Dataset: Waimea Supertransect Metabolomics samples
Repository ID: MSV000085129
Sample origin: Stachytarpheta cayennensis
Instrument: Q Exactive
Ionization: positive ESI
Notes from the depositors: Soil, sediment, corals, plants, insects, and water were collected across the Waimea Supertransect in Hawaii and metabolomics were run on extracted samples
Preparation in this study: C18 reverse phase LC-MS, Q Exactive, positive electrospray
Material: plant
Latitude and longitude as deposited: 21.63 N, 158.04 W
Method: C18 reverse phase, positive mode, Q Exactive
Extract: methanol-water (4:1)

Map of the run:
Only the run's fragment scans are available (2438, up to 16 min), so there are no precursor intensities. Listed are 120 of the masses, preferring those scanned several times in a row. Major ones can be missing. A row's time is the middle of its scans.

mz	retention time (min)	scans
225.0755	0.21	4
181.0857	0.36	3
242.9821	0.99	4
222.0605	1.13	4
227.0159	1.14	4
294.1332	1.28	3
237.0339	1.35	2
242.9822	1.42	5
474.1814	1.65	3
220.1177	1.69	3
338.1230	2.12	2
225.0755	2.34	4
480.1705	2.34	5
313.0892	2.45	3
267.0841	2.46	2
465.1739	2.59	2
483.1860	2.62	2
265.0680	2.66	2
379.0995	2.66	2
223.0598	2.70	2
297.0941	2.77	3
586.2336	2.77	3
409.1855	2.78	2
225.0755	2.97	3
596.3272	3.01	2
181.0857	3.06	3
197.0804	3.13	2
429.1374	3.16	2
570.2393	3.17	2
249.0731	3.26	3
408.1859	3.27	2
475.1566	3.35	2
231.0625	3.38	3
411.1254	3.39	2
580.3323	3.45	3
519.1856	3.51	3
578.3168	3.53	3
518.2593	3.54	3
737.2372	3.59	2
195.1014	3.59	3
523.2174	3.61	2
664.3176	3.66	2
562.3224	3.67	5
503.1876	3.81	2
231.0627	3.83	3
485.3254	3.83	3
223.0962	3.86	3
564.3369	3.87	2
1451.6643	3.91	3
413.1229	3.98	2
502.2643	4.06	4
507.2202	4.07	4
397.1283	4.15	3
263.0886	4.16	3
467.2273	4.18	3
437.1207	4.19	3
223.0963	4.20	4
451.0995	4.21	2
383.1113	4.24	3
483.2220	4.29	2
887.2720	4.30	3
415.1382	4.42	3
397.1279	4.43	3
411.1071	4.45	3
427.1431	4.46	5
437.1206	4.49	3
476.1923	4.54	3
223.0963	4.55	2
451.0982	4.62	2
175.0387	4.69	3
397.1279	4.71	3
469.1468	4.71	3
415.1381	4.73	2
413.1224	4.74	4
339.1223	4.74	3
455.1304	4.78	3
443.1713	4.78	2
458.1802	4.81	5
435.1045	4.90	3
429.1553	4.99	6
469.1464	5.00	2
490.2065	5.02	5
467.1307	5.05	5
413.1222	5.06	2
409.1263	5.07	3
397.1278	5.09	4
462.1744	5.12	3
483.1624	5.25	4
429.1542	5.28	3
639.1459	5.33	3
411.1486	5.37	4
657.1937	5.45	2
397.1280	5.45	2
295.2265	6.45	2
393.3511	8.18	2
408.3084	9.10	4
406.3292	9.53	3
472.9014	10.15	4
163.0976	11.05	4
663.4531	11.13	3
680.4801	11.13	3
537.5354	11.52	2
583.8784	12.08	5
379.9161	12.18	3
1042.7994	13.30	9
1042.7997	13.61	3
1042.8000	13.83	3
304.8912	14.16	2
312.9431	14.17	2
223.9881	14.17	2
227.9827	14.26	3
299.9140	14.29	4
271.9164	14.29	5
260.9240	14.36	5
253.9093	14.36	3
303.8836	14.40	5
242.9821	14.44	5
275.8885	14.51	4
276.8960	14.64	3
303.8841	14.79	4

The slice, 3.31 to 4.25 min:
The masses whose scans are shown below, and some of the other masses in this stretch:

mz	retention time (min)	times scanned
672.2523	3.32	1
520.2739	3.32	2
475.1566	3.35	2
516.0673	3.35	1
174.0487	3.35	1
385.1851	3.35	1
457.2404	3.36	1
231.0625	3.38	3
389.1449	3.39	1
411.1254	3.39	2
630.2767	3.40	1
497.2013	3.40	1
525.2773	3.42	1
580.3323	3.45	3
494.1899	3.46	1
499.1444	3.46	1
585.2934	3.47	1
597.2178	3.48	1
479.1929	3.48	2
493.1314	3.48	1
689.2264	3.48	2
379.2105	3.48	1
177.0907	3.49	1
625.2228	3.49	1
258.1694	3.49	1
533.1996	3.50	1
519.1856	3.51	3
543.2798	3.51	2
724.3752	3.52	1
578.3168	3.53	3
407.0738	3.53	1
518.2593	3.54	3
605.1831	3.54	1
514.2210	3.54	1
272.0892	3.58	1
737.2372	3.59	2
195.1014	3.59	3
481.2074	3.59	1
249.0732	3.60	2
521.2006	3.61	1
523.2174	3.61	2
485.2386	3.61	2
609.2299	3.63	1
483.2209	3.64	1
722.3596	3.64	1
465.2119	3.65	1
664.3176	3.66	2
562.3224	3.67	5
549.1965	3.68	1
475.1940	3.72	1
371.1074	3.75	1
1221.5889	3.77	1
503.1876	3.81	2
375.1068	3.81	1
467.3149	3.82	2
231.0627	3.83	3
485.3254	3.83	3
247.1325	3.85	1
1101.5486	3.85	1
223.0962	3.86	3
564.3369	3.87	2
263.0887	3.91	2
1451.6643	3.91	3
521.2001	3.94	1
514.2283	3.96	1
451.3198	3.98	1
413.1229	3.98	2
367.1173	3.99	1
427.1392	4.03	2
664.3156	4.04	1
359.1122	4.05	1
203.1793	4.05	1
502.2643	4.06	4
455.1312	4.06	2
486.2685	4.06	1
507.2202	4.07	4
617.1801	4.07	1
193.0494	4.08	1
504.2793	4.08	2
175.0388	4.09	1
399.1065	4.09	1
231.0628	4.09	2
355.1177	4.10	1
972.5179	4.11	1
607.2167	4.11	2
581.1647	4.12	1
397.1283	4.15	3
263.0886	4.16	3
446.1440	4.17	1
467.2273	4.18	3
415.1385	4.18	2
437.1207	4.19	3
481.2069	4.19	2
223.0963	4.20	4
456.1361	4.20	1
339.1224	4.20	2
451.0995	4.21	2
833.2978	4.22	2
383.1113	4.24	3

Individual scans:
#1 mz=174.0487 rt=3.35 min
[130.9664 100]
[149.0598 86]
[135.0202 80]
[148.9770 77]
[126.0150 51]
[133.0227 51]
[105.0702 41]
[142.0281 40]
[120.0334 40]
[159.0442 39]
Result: No confident match or formula.

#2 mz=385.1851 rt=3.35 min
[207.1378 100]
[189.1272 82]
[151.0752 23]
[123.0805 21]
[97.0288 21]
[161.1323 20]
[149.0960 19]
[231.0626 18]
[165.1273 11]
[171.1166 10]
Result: C19H29O8+; most likely C19H28O8 as [M+H]+. No structure assigned.
Peak formulas, by exact mass:
97.0288 = C5H5O2+
123.0805 = C8H11O+
149.0960 = C10H13O+
151.0752 = C9H11O2+
161.1323 = C12H17+
165.1273 = C11H17O+
171.1166 = C13H15+
189.1272 = C13H17O+
207.1378 = C13H19O2+

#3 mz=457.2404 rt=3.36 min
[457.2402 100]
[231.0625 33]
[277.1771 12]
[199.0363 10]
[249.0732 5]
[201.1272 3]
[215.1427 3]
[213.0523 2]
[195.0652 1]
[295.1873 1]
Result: C21H38NaO9+; most likely C21H38O9 as [M+Na]+. No structure assigned. This scan alone may not settle the call.
Peak formulas, by exact mass:
195.0652 = C10H11O4+
201.1272 = C14H17O+
215.1427 = C15H19O+
277.1771 = C15H26NaO3+
295.1873 = C15H28NaO4+
457.2402 = C21H38NaO9+ (precursor)
Chance of each structure for C21H38O9 [M+Na]+:
C=CC(C)(CCC=C(C)CC(O)C(O)C(C)(C)O)OC1OC(CO)C(O)C(O)C1O (in silico) (0.11)
something else (0.89)

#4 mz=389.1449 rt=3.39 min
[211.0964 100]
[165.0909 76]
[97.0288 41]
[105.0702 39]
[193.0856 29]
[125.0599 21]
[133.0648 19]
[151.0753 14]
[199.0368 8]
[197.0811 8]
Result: C17H25O10+; most likely C17H24O10 as [M+H]+. No structure assigned.
Peak formulas, by exact mass:
97.0288 = C5H5O2+
105.0702 = C8H9+
125.0599 = C7H9O2+
133.0648 = C9H9O+
151.0753 = C9H11O2+
165.0909 = C10H13O2+
193.0856 = C11H13O3+
197.0811 = C10H13O4+
211.0964 = C11H15O4+

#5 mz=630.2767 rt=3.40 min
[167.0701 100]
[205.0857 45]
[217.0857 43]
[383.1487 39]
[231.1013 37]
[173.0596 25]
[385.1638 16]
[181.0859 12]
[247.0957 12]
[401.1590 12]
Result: Tentatively COc1cc(C(OC)C2COC(c3cc(OC)c(O)c(OC)c3)C2COC2OC(CO)C(O)C(O)C2O)cc(OC)c1O or a related isomer (C29H40O14, [M+NH4]+). Class: Lignan glycosides.
Peak formulas, by exact mass:
167.0701 = C9H11O3+
173.0596 = C11H9O2+
181.0859 = C10H13O3+
205.0857 = C12H13O3+
217.0857 = C13H13O3+
231.1013 = C14H15O3+
Chance of each structure for C29H40O14 [M+NH4]+:
COc1cc(C(OC)C2COC(c3cc(OC)c(O)c(OC)c3)C2COC2OC(CO)C(O)C(O)C2O)cc(OC)c1O (0.41)
COc1cc(C2OCC(C(OC)c3cc(OC)c(OC4OC(CO)C(O)C(O)C4O)c(OC)c3)C2CO)cc(OC)c1O (in silico) (0.04)
something else (0.55)

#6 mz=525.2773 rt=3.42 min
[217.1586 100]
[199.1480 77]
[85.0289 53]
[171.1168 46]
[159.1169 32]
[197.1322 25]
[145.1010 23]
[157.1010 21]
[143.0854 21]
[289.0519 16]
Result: Small ions: 171.1168 C13H15+, 159.1169 C12H15+, 157.1010 C12H13+, 145.1010 C11H13+, 143.0854 C11H11+, 85.0289 C4H5O2+. Formula candidates: C30H41N2O4S+, score 0.35.

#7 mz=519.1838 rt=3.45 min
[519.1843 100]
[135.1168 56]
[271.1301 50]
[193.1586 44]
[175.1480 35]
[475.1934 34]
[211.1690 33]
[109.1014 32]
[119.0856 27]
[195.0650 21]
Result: Tentative composition C24H32NaO11+. This ion alone may not settle the call.
Peak formulas, by exact mass:
109.1014 = C8H13+
119.0856 = C9H11+
135.1168 = C10H15+
175.1480 = C13H19+
193.1586 = C13H21O+
195.0650 = C10H11O4+
211.1690 = C13H23O2+
271.1301 = C15H20NaO3+
475.1934 = C23H32NaO9+
519.1843 = C24H32NaO11+ (precursor)

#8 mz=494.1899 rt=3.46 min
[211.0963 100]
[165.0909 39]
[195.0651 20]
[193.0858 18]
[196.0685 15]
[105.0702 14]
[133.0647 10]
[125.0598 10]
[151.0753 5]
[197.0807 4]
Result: Small ions: 125.0598 C7H9O2+, 105.0702 C8H9+.

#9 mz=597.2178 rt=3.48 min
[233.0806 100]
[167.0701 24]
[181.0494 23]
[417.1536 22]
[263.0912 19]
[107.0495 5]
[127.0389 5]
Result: Tentatively COc1cc(C(=O)C2COC(c3cc(OC)c(OC4OC(CO)C(O)C(O)C4O)c(OC)c3)C2CO)cc(OC)c1O or a related isomer (C28H36O14, [M+H]+). Class: Lignan glycosides.
Peak formulas, by exact mass:
107.0495 = C7H7O+
127.0389 = C6H7O3+
167.0701 = C9H11O3+
181.0494 = C9H9O4+
233.0806 = C13H13O4+
263.0912 = C14H15O5+
417.1536 = C22H25O8+

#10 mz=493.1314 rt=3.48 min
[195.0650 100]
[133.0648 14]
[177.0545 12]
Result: Tentative composition C23H25O12+. This scan alone may not settle the call.
Peak formulas, by exact mass:
133.0648 = C9H9O+
177.0545 = C10H9O3+
195.0650 = C10H11O4+

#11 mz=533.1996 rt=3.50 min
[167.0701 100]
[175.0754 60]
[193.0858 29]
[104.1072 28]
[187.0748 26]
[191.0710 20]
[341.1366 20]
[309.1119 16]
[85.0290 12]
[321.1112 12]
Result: Tentatively COc1cc(C2Oc3c(OC)cc(C=CCO)cc3C2COC2OC(CO)C(O)C(O)C2O)cc(OC)c1O or a related isomer (C27H34O12, [M+H-H2O]+). Class: 2-arylbenzofuran flavonoids.
Peak formulas, by exact mass:
85.0290 = C4H5O2+
167.0701 = C9H11O3+
175.0754 = C11H11O2+
187.0748 = C12H11O2+
191.0710 = C11H11O3+
193.0858 = C11H13O3+
309.1119 = C19H17O4+

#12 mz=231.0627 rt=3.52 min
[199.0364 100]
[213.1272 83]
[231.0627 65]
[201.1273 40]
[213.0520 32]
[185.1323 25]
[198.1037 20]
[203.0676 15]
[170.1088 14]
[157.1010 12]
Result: C11H12NaO4+; most likely C11H12O4 as [M+Na]+. No structure assigned.

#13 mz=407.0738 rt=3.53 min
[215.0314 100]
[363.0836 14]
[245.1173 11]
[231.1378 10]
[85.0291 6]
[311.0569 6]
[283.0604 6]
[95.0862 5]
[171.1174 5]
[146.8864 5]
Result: Tentative composition C20H16NaO8+.
Peak formulas, by exact mass:
85.0291 = C4H5O2+
215.0314 = C10H8NaO4+
283.0604 = C16H11O5+
363.0836 = C19H16NaO6+

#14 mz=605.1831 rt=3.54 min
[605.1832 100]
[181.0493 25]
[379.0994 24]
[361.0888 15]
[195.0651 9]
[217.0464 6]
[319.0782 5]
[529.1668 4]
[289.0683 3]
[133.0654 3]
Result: C27H34NaO14+; most likely C27H34O14 as [M+Na]+. No structure assigned. This scan alone may not settle the call.
Peak formulas, by exact mass:
133.0654 = C9H9O+
181.0493 = C9H9O4+
195.0651 = C10H11O4+
217.0464 = C10H10NaO4+
289.0683 = C13H14NaO6+
319.0782 = C14H16NaO7+
361.0888 = C16H18NaO8+
379.0994 = C16H20NaO9+
529.1668 = C25H30NaO11+
605.1832 = C27H34NaO14+ (precursor)

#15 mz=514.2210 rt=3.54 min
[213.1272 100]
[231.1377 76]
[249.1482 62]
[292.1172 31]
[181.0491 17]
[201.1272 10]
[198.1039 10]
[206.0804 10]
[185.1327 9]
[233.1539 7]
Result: Formula candidates: C31H32NO6+, score 0.21; C23H36N3O8S+, score 0.09.

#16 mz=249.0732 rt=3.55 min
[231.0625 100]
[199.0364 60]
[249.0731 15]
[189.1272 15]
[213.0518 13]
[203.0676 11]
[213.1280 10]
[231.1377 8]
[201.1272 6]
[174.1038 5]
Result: [M+Na]+ of C11H14O5; best candidate, uncertain: Genipin, COC(=O)C1=COC(O)C2C(CO)=CCC12.
Peak formulas, by exact mass:
203.0676 = C10H12NaO3+
231.0625 = C11H12NaO4+
249.0731 = C11H14NaO5+ (precursor)
Chance of each structure for C11H14O5 [M+Na]+:
Genipin, COC(=O)C1=COC(O)C2C(CO)=CCC12 (0.59)
COC(=O)C1=C2CCC(C)=C2C(O)OC1O (0.05)
something else (0.36)

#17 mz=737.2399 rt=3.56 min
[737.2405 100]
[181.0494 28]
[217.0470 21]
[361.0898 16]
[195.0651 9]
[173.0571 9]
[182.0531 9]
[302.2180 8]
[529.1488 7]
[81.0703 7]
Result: C36H42NaO15+; most likely C36H42O15 as [M+Na]+. No structure assigned. This scan alone may not settle the call.
Peak formulas, by exact mass:
81.0703 = C6H9+
173.0571 = C9H10NaO2+
181.0494 = C9H9O4+
195.0651 = C10H11O4+
217.0470 = C10H10NaO4+
361.0898 = C16H18NaO8+
529.1488 = C28H26NaO9+
737.2405 = C36H42NaO15+ (precursor)

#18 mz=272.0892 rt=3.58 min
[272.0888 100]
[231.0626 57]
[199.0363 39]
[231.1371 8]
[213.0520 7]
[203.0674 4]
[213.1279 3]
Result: Tentative composition C13H15NNaO4+. This ion alone may not settle the call.
Peak formulas, by exact mass:
199.0363 = C10H8NaO3+
203.0674 = C10H12NaO3+
213.0520 = C11H10NaO3+
231.0626 = C11H12NaO4+
272.0888 = C13H15NNaO4+ (precursor)

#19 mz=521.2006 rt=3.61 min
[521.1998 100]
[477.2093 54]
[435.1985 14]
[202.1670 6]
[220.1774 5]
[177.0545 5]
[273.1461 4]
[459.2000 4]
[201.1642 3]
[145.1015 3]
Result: Tentative composition C24H34NaO11+. This scan alone may not settle the call.
Peak formulas, by exact mass:
145.1015 = C11H13+
177.0545 = C10H9O3+
201.1642 = C15H21+
273.1461 = C15H22NaO3+
435.1985 = C21H32NaO8+
459.2000 = C23H32NaO8+
477.2093 = C23H34NaO9+
521.1998 = C24H34NaO11+ (precursor)

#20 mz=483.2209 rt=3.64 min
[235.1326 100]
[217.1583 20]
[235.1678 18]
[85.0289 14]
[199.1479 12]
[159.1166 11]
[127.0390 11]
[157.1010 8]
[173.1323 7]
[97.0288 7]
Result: Tentative composition C22H36NaO10+. This ion alone may not settle the call.
Peak formulas, by exact mass:
85.0289 = C4H5O2+
97.0288 = C5H5O2+
127.0390 = C6H7O3+
157.1010 = C12H13+
159.1166 = C12H15+
173.1323 = C13H17+
199.1479 = C15H19+
217.1583 = C15H21O+
235.1326 = C14H19O3+
235.1678 = C13H24NaO2+

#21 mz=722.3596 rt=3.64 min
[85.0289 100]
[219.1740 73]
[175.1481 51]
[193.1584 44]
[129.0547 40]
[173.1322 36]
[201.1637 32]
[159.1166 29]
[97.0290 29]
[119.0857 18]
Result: Tentative composition C33H56NO16+.
Peak formulas, by exact mass:
85.0289 = C4H5O2+
97.0290 = C5H5O2+
119.0857 = C9H11+
129.0547 = C6H9O3+
159.1166 = C12H15+
173.1322 = C13H17+
175.1481 = C13H19+
193.1584 = C13H21O+
201.1637 = C15H21+
219.1740 = C15H23O+

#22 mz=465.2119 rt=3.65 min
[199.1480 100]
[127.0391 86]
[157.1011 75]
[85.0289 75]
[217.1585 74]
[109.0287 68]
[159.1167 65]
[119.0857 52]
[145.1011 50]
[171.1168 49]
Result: Formula candidates: C24H33O9+, score 0.86. Top candidate: [M+H]+ of C24H32O9. Assuming C24H33O9+: assigned product ions: 217.1585 C15H21O+, 199.1480 C15H19+, 171.1168 C13H15+, 159.1167 C12H15+, 157.1011 C12H13+, 145.1011 C11H13+, 127.0391 C6H7O3+, 119.0857 C9H11+, 109.0287 C6H5O2+, 85.0289 C4H5O2+.

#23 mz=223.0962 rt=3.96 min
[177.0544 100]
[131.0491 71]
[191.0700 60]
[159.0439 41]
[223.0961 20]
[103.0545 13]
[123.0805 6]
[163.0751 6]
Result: C12H15O4+; most likely C12H14O4 as [M+H]+. No structure assigned.
Peak formulas, by exact mass:
103.0545 = C8H7+
123.0805 = C8H11O+
131.0491 = C9H7O+
159.0439 = C10H7O2+
163.0751 = C10H11O2+
177.0544 = C10H9O3+
191.0700 = C11H11O3+
223.0961 = C12H15O4+ (precursor)
Chance of each structure for C12H14O4 [M+H]+:
dimethyl 2-benzylpropanedioate, COC(=O)C(Cc1ccccc1)C(=O)OC (0.06)
dimethyl 3,3a,6,6a-tetrahydropentalene-1,4-dicarboxylate, COC(=O)C1=CCC2C(C(=O)OC)=CCC12 (0.04)
something else (0.90)

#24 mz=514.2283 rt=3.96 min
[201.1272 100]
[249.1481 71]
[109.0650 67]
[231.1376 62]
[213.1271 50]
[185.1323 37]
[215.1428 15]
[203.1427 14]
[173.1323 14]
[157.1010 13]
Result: C24H36NO11+; most likely C24H32O11 as [M+NH4]+. No structure assigned.
Peak formulas, by exact mass:
109.0650 = C7H9O+
157.1010 = C12H13+
173.1323 = C13H17+
185.1323 = C14H17+
201.1272 = C14H17O+
203.1427 = C14H19O+
213.1271 = C15H17O+
215.1428 = C15H19O+
231.1376 = C15H19O2+
249.1481 = C15H21O3+

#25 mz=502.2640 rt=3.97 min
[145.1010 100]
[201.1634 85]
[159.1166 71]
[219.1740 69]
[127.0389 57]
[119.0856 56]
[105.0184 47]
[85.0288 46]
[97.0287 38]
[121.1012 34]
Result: C24H40NO10+; most likely C24H36O10 as [M+NH4]+. No structure assigned. Class: Prenol lipids.
Peak formulas, by exact mass:
85.0288 = C4H5O2+
97.0287 = C5H5O2+
105.0184 = C3H5O4+
119.0856 = C9H11+
121.1012 = C9H13+
127.0389 = C6H7O3+
145.1010 = C11H13+
159.1166 = C12H15+
201.1634 = C15H21+
219.1740 = C15H23O+

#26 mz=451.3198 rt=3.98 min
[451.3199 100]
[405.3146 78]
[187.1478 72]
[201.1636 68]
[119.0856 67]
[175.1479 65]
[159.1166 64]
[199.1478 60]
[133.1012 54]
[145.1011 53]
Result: Composition C30H43O3+; not identified further. Class: Prenol lipids.
Peak formulas, by exact mass:
119.0856 = C9H11+
133.1012 = C10H13+
145.1011 = C11H13+
159.1166 = C12H15+
175.1479 = C13H19+
187.1478 = C14H19+
199.1478 = C15H19+
201.1636 = C15H21+
405.3146 = C29H41O+
451.3199 = C30H43O3+ (precursor)

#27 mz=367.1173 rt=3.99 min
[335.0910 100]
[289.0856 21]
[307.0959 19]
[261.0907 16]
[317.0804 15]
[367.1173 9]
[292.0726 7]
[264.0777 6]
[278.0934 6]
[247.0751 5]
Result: C21H19O6+; most likely C21H18O6 as [M+H]+. No structure assigned.
Peak formulas, by exact mass:
247.0751 = C17H11O2+
261.0907 = C18H13O2+
289.0856 = C19H13O3+
307.0959 = C19H15O4+
317.0804 = C20H13O4+
335.0910 = C20H15O5+
367.1173 = C21H19O6+ (precursor)

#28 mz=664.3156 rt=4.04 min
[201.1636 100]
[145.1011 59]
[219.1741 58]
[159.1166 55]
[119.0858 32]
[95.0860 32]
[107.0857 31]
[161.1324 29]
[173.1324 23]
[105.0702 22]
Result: C30H50NO15+; most likely C30H46O15 as [M+NH4]+. No structure assigned. Class: Prenol lipids.
Peak formulas, by exact mass:
95.0860 = C7H11+
105.0702 = C8H9+
107.0857 = C8H11+
119.0858 = C9H11+
145.1011 = C11H13+
159.1166 = C12H15+
161.1324 = C12H17+
173.1324 = C13H17+
201.1636 = C15H21+
219.1741 = C15H23O+

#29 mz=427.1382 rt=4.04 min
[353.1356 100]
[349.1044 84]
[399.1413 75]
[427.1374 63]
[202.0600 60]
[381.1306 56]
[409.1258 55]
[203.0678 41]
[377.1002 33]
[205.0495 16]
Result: Reads as metal adduct ion.

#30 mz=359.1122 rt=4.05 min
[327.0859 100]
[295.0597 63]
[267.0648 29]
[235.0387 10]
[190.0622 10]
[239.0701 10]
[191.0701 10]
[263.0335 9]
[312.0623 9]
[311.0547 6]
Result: C19H19O7+; most likely C19H18O7 as [M+H]+. No structure assigned.
Peak formulas, by exact mass:
190.0622 = C11H10O3+•
191.0701 = C11H11O3+
239.0701 = C15H11O3+
267.0648 = C16H11O4+
295.0597 = C17H11O5+
311.0547 = C17H11O6+
327.0859 = C18H15O6+

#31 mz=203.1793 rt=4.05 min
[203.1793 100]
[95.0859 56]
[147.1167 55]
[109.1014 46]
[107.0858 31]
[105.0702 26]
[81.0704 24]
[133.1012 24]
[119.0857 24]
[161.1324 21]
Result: Composition C15H23+; not identified further.
Peak formulas, by exact mass:
81.0704 = C6H9+
95.0859 = C7H11+
105.0702 = C8H9+
107.0858 = C8H11+
109.1014 = C8H13+
119.0857 = C9H11+
133.1012 = C10H13+
147.1167 = C11H15+
161.1324 = C12H17+
203.1793 = C15H23+ (precursor)

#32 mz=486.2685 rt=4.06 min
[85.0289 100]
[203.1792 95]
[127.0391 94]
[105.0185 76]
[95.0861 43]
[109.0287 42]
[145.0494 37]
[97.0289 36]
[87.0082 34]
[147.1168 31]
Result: C24H40NO9+; most likely C24H36O9 as [M+NH4]+. No structure assigned. Class: Prenol lipids.
Peak formulas, by exact mass:
85.0289 = C4H5O2+
87.0082 = C3H3O3+
95.0861 = C7H11+
97.0289 = C5H5O2+
105.0185 = C3H5O4+
109.0287 = C6H5O2+
127.0391 = C6H7O3+
145.0494 = C6H9O4+
147.1168 = C11H15+
203.1792 = C15H23+

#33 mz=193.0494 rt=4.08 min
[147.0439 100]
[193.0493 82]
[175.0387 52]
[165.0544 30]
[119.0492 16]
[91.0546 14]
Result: Composition C10H9O4+; not identified further.
Peak formulas, by exact mass:
91.0546 = C7H7+
119.0492 = C8H7O+
147.0439 = C9H7O2+
165.0544 = C9H9O3+
175.0387 = C10H7O3+
193.0493 = C10H9O4+ (precursor)

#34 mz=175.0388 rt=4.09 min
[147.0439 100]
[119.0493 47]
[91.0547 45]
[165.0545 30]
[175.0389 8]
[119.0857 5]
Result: Composition C10H7O3+; not identified further.
Peak formulas, by exact mass:
91.0547 = C7H7+
119.0493 = C8H7O+
147.0439 = C9H7O2+
175.0389 = C10H7O3+ (precursor)

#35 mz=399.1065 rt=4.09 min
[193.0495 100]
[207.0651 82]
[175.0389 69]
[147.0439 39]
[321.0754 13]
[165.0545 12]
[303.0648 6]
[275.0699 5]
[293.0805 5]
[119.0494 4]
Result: Tentative composition C21H19O8+.
Peak formulas, by exact mass:
119.0494 = C8H7O+
147.0439 = C9H7O2+
165.0545 = C9H9O3+
175.0389 = C10H7O3+
193.0495 = C10H9O4+
207.0651 = C11H11O4+
275.0699 = C18H11O3+
293.0805 = C18H13O4+
303.0648 = C19H11O4+
321.0754 = C19H13O5+

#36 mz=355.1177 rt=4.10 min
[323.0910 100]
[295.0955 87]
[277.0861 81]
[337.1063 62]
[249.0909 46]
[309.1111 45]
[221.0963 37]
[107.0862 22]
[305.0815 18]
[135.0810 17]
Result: Composition C20H19O6+; not identified further.
Peak formulas, by exact mass:
107.0862 = C8H11+
135.0810 = C9H11O+
221.0963 = C16H13O+
249.0909 = C17H13O2+
277.0861 = C18H13O3+
305.0815 = C19H13O4+
323.0910 = C19H15O5+
337.1063 = C20H17O5+

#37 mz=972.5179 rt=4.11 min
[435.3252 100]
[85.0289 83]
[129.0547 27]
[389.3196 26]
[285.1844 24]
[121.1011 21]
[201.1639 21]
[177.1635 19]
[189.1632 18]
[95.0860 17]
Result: C48H78NO19+; most likely C48H74O19 as [M+NH4]+. No structure assigned.
Peak formulas, by exact mass:
85.0289 = C4H5O2+
95.0860 = C7H11+
121.1011 = C9H13+
129.0547 = C6H9O3+
177.1635 = C13H21+
189.1632 = C14H21+
201.1639 = C15H21+
285.1844 = C19H25O2+
389.3196 = C29H41+
435.3252 = C30H43O2+
Chance of each structure for C48H74O19 [M+NH4]+:
CC1OC(OC2C(OC3C(OC4CCC5(C)C(CCC6(C)C5CC=C5C7CC8(C)CC(OC8=O)C7(C)CCC56C)C4(C)CO)OC(C(=O)O)C(O)C3O)OC(CO)C(O)C2O)C(O)C(O)C1O (0.32)
Dumortierinoside A, CC1OC(OC2C(OC3C(OC4CCC5(C)C(CCC6(C)C5CC=C5C7CC(C)(C)CC(O)C78CC(OC8=O)C56C)C4(C)C)OC(C(=O)O)C(O)C3O)OC(CO)C(O)C2O)C(O)C(O)C1O (0.06)
CC1OC(OC2C(OC3C(OC4CCC5(C)C(CCC6(C)C5CC=C5C7CC(C)(C(=O)O)CC(=O)C7(C)CCC56C)C4(C)C)OC(C(=O)O)C(O)C3O)OC(CO)C(O)C2O)C(O)C(O)C1O (0.06)
something else (0.56)

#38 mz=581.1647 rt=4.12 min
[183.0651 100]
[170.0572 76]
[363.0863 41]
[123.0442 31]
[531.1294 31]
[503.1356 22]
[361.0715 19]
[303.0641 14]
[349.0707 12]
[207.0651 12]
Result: C30H29O12+; most likely C30H28O12 as [M+H]+. No structure assigned.
Peak formulas, by exact mass:
123.0442 = C7H7O2+
170.0572 = C8H10O4+•
183.0651 = C9H11O4+
207.0651 = C11H11O4+
349.0707 = C20H13O6+
361.0715 = C21H13O6+
363.0863 = C21H15O6+
503.1356 = C28H23O9+
531.1294 = C29H23O10+

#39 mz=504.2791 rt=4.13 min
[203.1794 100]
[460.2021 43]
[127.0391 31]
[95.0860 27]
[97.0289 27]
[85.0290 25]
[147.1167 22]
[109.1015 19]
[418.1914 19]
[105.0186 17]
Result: C24H42NO10+; most likely C24H38O10 as [M+NH4]+. No structure assigned. Class: Prenol lipids.
Peak formulas, by exact mass:
85.0290 = C4H5O2+
95.0860 = C7H11+
97.0289 = C5H5O2+
105.0186 = C3H5O4+
109.1015 = C8H13+
127.0391 = C6H7O3+
147.1167 = C11H15+
203.1794 = C15H23+

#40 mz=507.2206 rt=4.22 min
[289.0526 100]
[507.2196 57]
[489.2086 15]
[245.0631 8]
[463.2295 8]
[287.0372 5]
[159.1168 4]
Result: This mass peaks at the same time as that of scan 25, and together they fit one molecule, C24H36O10, as [M+NH4]+ there and [M+Na]+ here. So this ion is probably C24H36NaO10+.
Peak formulas, by exact mass:
159.1168 = C12H15+
245.0631 = C8H14NaO7+
287.0372 = C9H12NaO9+
289.0526 = C9H14NaO9+
463.2295 = C23H36NaO8+
489.2086 = C24H34NaO9+
507.2196 = C24H36NaO10+ (precursor)

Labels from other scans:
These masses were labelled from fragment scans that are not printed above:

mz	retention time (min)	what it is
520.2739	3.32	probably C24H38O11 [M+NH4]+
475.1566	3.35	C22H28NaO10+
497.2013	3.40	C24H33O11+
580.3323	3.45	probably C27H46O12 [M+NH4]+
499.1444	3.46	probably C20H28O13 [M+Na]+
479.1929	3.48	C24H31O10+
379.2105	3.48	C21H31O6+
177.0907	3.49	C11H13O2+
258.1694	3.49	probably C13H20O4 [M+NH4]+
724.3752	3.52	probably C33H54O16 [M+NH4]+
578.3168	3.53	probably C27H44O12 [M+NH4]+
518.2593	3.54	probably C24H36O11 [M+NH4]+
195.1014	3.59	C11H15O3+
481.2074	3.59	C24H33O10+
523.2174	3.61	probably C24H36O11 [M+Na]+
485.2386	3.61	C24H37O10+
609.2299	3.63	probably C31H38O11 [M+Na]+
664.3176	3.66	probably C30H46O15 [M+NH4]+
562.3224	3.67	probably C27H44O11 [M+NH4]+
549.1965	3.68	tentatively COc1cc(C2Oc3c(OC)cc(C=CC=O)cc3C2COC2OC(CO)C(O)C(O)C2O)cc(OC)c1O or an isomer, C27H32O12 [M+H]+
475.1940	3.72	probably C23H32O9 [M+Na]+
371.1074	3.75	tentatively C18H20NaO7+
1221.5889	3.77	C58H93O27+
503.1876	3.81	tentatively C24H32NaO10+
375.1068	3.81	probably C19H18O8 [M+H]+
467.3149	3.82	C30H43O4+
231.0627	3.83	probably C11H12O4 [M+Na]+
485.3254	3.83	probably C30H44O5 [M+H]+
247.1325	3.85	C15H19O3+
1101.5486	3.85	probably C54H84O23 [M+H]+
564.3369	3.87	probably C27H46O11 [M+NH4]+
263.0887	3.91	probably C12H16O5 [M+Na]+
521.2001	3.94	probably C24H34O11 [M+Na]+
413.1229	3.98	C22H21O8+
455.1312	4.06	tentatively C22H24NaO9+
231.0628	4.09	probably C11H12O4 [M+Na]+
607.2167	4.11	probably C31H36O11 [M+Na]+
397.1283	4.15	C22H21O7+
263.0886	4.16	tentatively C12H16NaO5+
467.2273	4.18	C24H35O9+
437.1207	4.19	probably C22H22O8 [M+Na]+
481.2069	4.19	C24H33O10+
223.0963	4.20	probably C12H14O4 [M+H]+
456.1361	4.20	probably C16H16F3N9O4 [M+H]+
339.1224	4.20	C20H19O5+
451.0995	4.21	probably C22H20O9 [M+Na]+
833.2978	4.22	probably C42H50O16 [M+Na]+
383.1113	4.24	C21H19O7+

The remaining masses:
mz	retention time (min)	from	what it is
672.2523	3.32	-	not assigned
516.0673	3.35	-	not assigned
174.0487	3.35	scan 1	not assigned
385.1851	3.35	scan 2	probably C19H28O8 [M+H]+
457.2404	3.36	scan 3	probably C21H38O9 [M+Na]+
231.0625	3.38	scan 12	probably C11H12O4 [M+Na]+
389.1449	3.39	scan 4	probably C17H24O10 [M+H]+
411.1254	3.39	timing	probably [M+Na]+ of the molecule that gives 389.1449 (C17H24O10)
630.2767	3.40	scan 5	tentatively COc1cc(C(OC)C2COC(c3cc(OC)c(O)c(OC)c3)C2COC2OC(CO)C(O)C(O)C2O)cc(OC)c1O or an isomer, C29H40O14 [M+NH4]+
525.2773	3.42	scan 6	not assigned
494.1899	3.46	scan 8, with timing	probably [M+NH4]+ of the molecule that gives 499.1444 (C20H28O13)
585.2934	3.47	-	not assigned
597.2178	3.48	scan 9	tentatively COc1cc(C(=O)C2COC(c3cc(OC)c(OC4OC(CO)C(O)C(O)C4O)c(OC)c3)C2CO)cc(OC)c1O or an isomer, C28H36O14 [M+H]+
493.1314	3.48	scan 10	tentatively C23H25O12+
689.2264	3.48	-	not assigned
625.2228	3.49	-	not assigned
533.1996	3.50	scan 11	tentatively COc1cc(C2Oc3c(OC)cc(C=CCO)cc3C2COC2OC(CO)C(O)C(O)C2O)cc(OC)c1O or an isomer, C27H34O12 [M+H-H2O]+
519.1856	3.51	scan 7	tentatively C24H32NaO11+
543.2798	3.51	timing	probably [M+H-H2O]+ of the molecule that gives 578.3168 (C27H44O12)
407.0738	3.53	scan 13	tentatively C20H16NaO8+
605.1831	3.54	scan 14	probably C27H34O14 [M+Na]+
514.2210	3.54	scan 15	not assigned
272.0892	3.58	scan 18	tentatively C13H15NNaO4+
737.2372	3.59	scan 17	probably C36H42O15 [M+Na]+
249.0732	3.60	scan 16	tentatively Genipin, C11H14O5 [M+Na]+
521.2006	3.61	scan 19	tentatively C24H34NaO11+
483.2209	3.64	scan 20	tentatively C22H36NaO10+
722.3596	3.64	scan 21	tentatively C33H56NO16+
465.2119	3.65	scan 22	not assigned
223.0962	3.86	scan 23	probably C12H14O4 [M+H]+
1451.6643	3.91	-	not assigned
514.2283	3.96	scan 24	probably C24H32O11 [M+NH4]+
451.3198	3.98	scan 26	C30H43O3+
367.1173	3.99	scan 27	probably C21H18O6 [M+H]+
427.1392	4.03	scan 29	probably a metal adduct ion
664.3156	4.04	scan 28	probably C30H46O15 [M+NH4]+
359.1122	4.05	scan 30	probably C19H18O7 [M+H]+
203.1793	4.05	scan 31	C15H23+
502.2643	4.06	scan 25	probably C24H36O10 [M+NH4]+
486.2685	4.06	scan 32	probably C24H36O9 [M+NH4]+
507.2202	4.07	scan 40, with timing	probably [M+Na]+ of the molecule that gives 502.2643 (C24H36O10)
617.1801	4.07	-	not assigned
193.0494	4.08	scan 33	C10H9O4+
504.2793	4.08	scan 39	probably C24H38O10 [M+NH4]+
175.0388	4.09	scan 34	C10H7O3+
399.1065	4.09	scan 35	tentatively C21H19O8+
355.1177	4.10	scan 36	C20H19O6+
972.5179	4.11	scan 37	probably C48H74O19 [M+NH4]+
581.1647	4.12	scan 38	probably C30H28O12 [M+H]+
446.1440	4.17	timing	probably [M+NH4]+ of the molecule that gives 451.0995 (C22H20O9)
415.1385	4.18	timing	probably [M+H]+ of the molecule that gives 437.1207 (C22H22O8)

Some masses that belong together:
- At 3.39 min, 2 masses probably come from one molecule, C17H24O10: 389.1449 [M+H]+ and 411.1254 [M+Na]+.
- At 3.46 min, 2 masses probably come from one molecule, C20H28O13: 499.1444 [M+Na]+ and 494.1899 [M+NH4]+.
- At 3.53 min, 2 masses probably come from one molecule, C27H44O12: 578.3168 [M+NH4]+ and 543.2798 [M+H-H2O]+.
- At 4.06 min, 2 masses probably come from one molecule, C24H36O10: 502.2643 [M+NH4]+ and 507.2202 [M+Na]+.
- At 4.19 min, 2 masses probably come from one molecule, C22H22O8: 437.1207 [M+Na]+ and 415.1385 [M+H]+.
- At 4.21 min, 2 masses probably come from one molecule, C22H20O9: 451.0995 [M+Na]+ and 446.1440 [M+NH4]+.